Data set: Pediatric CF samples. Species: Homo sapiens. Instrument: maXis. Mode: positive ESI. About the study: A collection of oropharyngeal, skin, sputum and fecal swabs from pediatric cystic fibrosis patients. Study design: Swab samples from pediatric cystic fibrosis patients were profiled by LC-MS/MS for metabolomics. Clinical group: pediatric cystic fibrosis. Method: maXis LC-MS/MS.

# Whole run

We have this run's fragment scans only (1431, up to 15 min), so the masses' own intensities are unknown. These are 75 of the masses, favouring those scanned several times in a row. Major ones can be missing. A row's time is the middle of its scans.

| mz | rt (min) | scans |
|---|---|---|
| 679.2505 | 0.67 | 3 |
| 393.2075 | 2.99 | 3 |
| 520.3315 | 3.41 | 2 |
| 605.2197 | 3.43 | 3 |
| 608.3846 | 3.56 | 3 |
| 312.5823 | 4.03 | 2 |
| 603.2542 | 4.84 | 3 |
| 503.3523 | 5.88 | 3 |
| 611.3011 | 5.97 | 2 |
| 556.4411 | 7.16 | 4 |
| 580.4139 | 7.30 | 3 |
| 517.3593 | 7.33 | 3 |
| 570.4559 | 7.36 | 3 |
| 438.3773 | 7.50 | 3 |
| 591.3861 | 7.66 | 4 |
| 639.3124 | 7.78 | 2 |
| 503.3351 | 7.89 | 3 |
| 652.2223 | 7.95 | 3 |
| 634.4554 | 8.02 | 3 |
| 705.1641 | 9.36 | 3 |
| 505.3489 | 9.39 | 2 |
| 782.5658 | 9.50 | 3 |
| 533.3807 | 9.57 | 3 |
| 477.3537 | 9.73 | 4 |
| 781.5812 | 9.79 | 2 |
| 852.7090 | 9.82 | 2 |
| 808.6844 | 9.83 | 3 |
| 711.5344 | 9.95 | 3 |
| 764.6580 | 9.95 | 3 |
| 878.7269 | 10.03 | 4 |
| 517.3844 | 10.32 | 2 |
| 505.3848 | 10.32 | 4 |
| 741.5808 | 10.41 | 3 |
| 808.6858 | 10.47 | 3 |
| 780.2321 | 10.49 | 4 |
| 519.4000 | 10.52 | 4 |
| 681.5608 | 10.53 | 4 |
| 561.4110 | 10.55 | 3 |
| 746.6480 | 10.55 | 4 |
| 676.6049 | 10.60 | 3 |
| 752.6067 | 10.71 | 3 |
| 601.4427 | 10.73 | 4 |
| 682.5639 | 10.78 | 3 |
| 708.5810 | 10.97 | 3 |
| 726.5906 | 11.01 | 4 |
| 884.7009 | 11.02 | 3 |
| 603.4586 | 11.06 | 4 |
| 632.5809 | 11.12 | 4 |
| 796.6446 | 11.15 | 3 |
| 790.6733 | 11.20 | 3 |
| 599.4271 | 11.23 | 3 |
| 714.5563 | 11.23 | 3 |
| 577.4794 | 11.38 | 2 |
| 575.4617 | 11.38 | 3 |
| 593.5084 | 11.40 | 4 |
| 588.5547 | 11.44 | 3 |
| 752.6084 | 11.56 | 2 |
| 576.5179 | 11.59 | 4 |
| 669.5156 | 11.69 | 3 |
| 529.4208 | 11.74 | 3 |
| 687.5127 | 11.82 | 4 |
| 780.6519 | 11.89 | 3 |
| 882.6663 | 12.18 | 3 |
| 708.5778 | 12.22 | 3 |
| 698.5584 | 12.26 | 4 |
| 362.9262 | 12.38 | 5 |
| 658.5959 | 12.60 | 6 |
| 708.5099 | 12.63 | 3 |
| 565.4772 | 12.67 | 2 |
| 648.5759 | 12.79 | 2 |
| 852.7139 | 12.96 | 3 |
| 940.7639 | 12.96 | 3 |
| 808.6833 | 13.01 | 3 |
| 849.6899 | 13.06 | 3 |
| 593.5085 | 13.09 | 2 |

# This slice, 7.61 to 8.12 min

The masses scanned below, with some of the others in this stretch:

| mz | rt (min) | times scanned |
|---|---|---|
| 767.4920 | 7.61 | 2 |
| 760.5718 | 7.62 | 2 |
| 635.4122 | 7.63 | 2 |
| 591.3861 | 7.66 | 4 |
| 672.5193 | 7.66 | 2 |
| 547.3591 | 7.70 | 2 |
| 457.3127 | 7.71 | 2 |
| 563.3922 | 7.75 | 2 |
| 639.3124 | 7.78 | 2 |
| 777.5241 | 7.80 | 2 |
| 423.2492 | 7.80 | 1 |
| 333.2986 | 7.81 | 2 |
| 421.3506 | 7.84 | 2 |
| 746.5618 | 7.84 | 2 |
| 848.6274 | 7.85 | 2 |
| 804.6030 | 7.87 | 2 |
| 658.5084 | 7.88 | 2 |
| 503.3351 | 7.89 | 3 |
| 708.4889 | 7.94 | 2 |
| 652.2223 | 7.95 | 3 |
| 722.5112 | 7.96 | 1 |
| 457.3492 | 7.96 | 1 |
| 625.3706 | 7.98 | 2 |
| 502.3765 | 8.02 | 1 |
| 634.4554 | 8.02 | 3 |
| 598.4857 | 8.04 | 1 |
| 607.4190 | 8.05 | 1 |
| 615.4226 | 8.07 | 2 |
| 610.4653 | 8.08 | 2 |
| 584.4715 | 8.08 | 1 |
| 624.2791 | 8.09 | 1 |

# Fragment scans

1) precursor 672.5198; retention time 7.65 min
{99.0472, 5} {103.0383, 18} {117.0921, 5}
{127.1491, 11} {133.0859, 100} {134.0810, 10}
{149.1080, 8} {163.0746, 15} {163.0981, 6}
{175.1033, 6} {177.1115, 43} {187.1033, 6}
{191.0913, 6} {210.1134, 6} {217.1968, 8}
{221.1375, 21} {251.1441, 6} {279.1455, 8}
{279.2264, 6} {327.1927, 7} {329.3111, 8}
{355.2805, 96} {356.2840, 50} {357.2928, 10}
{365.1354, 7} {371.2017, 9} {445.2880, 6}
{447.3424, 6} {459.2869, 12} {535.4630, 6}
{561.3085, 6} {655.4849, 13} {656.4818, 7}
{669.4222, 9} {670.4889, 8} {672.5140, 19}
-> Fragments with one fitting formula: 134.0810 C5H12NO3+, 133.0859 C6H13O3+, 103.0383 C4H7O3+.

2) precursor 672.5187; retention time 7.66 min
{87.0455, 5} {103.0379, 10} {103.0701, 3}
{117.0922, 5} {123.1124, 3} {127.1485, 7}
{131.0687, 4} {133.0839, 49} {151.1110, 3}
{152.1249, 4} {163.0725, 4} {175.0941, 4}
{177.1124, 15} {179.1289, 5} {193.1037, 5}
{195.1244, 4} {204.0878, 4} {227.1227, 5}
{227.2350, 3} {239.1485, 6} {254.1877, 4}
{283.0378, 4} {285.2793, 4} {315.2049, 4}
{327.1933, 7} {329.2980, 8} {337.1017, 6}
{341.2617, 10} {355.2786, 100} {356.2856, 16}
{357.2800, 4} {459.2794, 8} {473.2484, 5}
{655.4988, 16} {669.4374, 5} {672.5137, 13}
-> Fragments with one fitting formula: 127.1485 C9H19+, 103.0379 C4H7O3+.

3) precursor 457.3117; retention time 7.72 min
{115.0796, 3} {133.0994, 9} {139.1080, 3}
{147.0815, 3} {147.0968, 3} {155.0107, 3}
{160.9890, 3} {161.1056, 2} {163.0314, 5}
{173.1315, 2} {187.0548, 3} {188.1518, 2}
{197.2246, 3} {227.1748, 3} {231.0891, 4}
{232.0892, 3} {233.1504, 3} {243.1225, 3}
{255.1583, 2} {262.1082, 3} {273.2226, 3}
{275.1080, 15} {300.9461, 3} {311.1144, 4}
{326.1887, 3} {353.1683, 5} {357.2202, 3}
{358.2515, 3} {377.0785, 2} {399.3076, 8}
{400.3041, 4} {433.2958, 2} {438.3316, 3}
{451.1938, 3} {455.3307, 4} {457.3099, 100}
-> Best ion formula, uncertain: C23H46NaO7+.

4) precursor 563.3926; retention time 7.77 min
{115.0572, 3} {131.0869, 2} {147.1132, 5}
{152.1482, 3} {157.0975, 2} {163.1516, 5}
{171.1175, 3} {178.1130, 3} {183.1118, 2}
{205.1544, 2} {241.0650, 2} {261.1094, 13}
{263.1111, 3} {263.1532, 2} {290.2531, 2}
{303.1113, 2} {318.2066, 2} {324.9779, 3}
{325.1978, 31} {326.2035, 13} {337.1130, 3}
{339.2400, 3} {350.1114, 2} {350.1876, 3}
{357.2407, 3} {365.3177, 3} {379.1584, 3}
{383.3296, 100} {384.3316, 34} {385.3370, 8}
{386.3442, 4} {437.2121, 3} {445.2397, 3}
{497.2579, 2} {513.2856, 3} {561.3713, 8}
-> Ion C33H55O7+, likely [M+H]+ of C33H54O7; structure open. Likely class: Steroids and steroid derivatives.
Peak formulas, by exact mass: 383.3296 C27H43O+

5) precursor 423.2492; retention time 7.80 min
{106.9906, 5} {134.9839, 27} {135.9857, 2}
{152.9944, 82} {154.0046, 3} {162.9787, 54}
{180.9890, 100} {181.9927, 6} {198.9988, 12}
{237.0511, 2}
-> [M+H]+ of C20H39O7P; a weak lead is dibutyl 2-dibutoxyphosphorylbutanedioate, CCCCOC(=O)CC(C(=O)OCCCC)P(=O)(OCCCC)OCCCC or something close to it. Likely class: Organic phosphonic acids and derivatives.
Peak formulas, by exact mass: 198.9988 C4H8O7P+; 180.9890 C4H6O6P+; 162.9787 C4H4O5P+; 152.9944 C3H6O5P+; 134.9839 C3H4O4P+
Chance of each structure for C20H39O7P [M+H]+: 47% dibutyl 2-dibutoxyphosphorylbutanedioate, CCCCOC(=O)CC(C(=O)OCCCC)P(=O)(OCCCC)OCCCC; 53% none of these

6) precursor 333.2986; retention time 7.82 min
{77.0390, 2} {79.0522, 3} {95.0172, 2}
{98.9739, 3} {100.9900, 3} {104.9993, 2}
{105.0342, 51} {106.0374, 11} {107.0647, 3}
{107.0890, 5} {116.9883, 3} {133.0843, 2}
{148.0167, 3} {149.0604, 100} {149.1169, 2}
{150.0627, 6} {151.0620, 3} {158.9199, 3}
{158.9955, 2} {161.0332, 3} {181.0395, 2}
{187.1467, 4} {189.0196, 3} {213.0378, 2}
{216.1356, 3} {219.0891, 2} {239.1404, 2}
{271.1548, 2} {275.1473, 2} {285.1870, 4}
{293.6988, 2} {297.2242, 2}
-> Best ion formula, uncertain: C19H41O4+. This scan alone may not settle the call.

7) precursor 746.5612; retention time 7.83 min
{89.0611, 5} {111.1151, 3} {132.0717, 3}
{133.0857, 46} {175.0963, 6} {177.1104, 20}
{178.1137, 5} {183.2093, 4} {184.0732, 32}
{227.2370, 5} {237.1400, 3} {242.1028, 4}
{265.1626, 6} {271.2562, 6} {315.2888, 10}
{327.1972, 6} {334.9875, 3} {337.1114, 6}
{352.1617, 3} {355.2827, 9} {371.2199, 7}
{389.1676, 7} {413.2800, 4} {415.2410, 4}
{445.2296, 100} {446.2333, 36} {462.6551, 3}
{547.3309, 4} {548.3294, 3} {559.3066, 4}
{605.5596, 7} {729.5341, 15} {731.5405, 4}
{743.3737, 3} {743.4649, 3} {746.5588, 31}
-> Precursor loses NH3 to 729.5341. Fragments with one fitting formula: 133.0857 C6H13O3+.

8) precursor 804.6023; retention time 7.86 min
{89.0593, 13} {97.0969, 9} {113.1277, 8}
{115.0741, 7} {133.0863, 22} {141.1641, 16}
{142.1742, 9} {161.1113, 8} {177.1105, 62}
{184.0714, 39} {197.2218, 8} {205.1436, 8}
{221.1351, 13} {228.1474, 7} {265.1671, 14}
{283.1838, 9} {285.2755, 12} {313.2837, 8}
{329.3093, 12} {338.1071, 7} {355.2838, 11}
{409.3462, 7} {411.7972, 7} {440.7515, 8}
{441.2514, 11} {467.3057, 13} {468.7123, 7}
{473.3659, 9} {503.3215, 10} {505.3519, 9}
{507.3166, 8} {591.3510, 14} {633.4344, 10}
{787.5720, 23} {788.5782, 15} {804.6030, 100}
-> Fragments with one fitting formula: 141.1641 C10H21+, 133.0863 C6H13O3+, 89.0593 C4H9O2+.

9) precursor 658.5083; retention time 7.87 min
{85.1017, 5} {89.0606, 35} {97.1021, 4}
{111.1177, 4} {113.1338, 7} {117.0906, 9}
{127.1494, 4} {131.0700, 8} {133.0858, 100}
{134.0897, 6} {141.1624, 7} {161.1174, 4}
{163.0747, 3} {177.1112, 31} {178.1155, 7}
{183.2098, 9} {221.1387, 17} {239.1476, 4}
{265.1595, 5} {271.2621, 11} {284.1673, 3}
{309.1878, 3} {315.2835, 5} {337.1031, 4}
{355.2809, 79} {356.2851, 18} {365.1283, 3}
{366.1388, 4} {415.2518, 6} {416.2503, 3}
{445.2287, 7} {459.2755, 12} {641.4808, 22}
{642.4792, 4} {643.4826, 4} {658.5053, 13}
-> [M+NH4]+ of C33H68O11; a weak lead is C13-Alcohol-10-ethoxylate, CCCCCCCCCCCCCOCCOCCOCCOCCOCCOCCOCCOCCOCCOCCO or something close to it.
Peak formulas, by exact mass: 658.5053 precursor; 642.4792 C32H68NO11+ loss of CH4; 641.4808 C33H69O11+ loss of NH3; 415.2518 C18H39O10+; 271.2621 C17H35O2+; 239.1476 C10H23O6+; 221.1387 C10H21O5+; 183.2098 C13H27+; 177.1112 C8H17O4+; 141.1624 C10H21+; 133.0858 C6H13O3+; 131.0700 C6H11O3+; 117.0906 C6H13O2+; 85.1017 C6H13+
Chance of each structure for C33H68O11 [M+NH4]+: 40% C13-Alcohol-10-ethoxylate, CCCCCCCCCCCCCOCCOCCOCCOCCOCCOCCOCCOCCOCCOCCO; 7% CC(C)CCCCCCCCCCOCCOCCOCCOCCOCCOCCOCCOCCOCCOCCO; 53% none of these

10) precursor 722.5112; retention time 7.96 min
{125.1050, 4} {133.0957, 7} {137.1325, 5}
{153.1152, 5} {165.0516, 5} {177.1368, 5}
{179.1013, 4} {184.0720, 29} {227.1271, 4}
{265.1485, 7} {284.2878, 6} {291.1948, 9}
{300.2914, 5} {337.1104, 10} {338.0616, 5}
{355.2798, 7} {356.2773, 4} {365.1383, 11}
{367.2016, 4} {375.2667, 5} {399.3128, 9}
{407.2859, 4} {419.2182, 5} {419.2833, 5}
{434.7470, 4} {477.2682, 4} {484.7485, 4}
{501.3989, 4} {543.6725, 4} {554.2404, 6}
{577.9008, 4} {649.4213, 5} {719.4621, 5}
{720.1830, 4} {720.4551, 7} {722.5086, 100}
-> The ion is best explained as C41H73NO7P+.
Peak formulas, by exact mass: 722.5086 precursor; 649.4213 C37H62O7P+ loss of C4H11N; 419.2182 C20H36O7P+; 399.3128 C26H41NO2+•; 367.2016 C20H32O4P+; 356.2773 C20H38NO4+; 291.1948 C18H27O3+; 227.1271 C12H19O4+; 184.0720 C5H15NO4P+; 137.1325 C10H17+

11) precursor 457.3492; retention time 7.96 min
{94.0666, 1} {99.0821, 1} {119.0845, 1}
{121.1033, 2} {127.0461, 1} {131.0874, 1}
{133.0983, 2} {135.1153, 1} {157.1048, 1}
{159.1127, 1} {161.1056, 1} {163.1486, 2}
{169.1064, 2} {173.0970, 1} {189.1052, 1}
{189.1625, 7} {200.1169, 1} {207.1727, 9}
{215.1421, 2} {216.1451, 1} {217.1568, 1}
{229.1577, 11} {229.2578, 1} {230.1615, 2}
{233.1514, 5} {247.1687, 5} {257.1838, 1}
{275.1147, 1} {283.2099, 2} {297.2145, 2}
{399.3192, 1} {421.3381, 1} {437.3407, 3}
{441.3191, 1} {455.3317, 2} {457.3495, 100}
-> Fragments with one fitting formula: 159.1127 C7H15N2O2+, 119.0845 C9H11+.

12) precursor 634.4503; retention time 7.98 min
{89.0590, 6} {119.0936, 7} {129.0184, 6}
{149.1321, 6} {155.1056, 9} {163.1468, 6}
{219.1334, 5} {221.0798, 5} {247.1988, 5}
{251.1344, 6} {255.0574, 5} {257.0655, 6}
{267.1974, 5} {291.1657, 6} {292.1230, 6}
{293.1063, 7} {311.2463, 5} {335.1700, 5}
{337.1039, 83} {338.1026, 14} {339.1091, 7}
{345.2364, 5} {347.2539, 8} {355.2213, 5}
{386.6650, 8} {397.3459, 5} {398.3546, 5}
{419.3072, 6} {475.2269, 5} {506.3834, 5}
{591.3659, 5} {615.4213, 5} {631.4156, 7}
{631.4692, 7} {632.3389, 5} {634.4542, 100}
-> Fragments with one fitting formula: 163.1468 C12H19+, 149.1321 C11H17+, 129.0184 C5H5O4+, 89.0590 C4H9O2+.

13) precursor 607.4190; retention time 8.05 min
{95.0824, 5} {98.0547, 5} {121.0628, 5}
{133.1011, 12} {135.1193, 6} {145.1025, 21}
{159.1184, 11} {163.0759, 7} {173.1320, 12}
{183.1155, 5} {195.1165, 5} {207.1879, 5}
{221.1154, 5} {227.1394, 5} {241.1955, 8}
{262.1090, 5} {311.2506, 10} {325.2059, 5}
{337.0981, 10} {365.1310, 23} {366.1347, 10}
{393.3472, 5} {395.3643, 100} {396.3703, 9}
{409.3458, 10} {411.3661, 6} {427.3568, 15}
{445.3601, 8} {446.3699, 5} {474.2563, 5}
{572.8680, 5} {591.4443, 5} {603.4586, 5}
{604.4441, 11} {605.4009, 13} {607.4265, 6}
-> The ion is C35H59O8+.
Peak formulas, by exact mass: 427.3568 C29H47O2+; 409.3458 C29H45O+; 395.3643 C29H47+; 241.1955 C18H25+; 221.1154 C13H17O3+; 195.1165 C15H15+; 183.1155 C14H15+; 173.1320 C13H17+; 133.1011 C10H13+

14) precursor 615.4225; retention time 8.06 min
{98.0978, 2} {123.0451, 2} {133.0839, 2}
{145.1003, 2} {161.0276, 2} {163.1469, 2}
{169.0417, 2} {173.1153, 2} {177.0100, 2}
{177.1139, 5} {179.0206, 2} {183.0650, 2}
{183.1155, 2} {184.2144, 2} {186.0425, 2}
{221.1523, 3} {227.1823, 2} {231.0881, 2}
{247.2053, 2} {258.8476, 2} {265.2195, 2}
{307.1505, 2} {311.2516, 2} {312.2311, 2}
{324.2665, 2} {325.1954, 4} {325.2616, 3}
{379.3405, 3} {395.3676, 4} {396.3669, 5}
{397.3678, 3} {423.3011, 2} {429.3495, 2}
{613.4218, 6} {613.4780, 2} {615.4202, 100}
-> Best ion formula, uncertain: C35H60NaO7+. This scan alone may not settle the call.

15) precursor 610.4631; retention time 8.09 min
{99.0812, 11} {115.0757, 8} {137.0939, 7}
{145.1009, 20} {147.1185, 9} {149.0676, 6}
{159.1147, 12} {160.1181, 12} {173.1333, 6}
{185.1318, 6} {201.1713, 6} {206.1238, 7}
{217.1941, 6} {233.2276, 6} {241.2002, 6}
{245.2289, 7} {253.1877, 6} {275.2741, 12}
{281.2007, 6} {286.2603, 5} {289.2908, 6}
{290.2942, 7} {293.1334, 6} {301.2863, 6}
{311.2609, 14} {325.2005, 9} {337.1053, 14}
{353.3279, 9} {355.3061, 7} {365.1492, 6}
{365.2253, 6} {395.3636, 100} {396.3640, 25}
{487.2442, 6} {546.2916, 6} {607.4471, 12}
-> The ion is C35H64NO7+. This scan alone may not settle the call.

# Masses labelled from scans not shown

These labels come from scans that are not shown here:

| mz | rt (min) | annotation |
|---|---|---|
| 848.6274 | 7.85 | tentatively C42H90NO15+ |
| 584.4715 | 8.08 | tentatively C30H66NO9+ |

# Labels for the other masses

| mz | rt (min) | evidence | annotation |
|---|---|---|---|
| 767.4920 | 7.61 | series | probably a PEG-type polymer or detergent, in a series 44.026 Da apart in neutral mass |
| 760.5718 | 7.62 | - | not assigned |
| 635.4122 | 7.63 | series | probably a PEG-type polymer or detergent, in a series 44.026 Da apart in neutral mass |
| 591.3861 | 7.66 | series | probably a PEG-type polymer or detergent, in a series 44.026 Da apart in neutral mass |
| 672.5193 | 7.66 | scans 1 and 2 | not assigned |
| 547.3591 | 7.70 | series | probably a PEG-type polymer or detergent, in a series 44.026 Da apart in neutral mass |
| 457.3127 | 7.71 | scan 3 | tentatively C23H46NaO7+ |
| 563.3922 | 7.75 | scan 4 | probably C33H54O7 [M+H]+ |
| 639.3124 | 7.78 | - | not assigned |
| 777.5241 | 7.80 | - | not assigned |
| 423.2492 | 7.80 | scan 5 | tentatively dibutyl 2-dibutoxyphosphorylbutanedioate or an isomer, C20H39O7P [M+H]+, usually a lab contaminant |
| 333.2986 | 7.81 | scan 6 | tentatively C19H41O4+ |
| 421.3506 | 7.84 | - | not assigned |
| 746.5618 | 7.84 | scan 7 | not assigned |
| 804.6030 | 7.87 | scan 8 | not assigned |
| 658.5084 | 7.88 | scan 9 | tentatively C13-Alcohol-10-ethoxylate or an isomer, C33H68O11 [M+NH4]+, usually a lab contaminant |
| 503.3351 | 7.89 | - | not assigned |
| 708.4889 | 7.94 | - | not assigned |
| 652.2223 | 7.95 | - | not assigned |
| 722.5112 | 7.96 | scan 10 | C41H73NO7P+ |
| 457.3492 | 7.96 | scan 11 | not assigned |
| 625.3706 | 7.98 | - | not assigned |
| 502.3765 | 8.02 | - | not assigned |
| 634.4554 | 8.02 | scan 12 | not assigned |
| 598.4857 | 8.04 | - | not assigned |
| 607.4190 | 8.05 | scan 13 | C35H59O8+ |
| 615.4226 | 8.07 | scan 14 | tentatively C35H60NaO7+ |
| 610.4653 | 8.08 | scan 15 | probably C35H64NO7+ |
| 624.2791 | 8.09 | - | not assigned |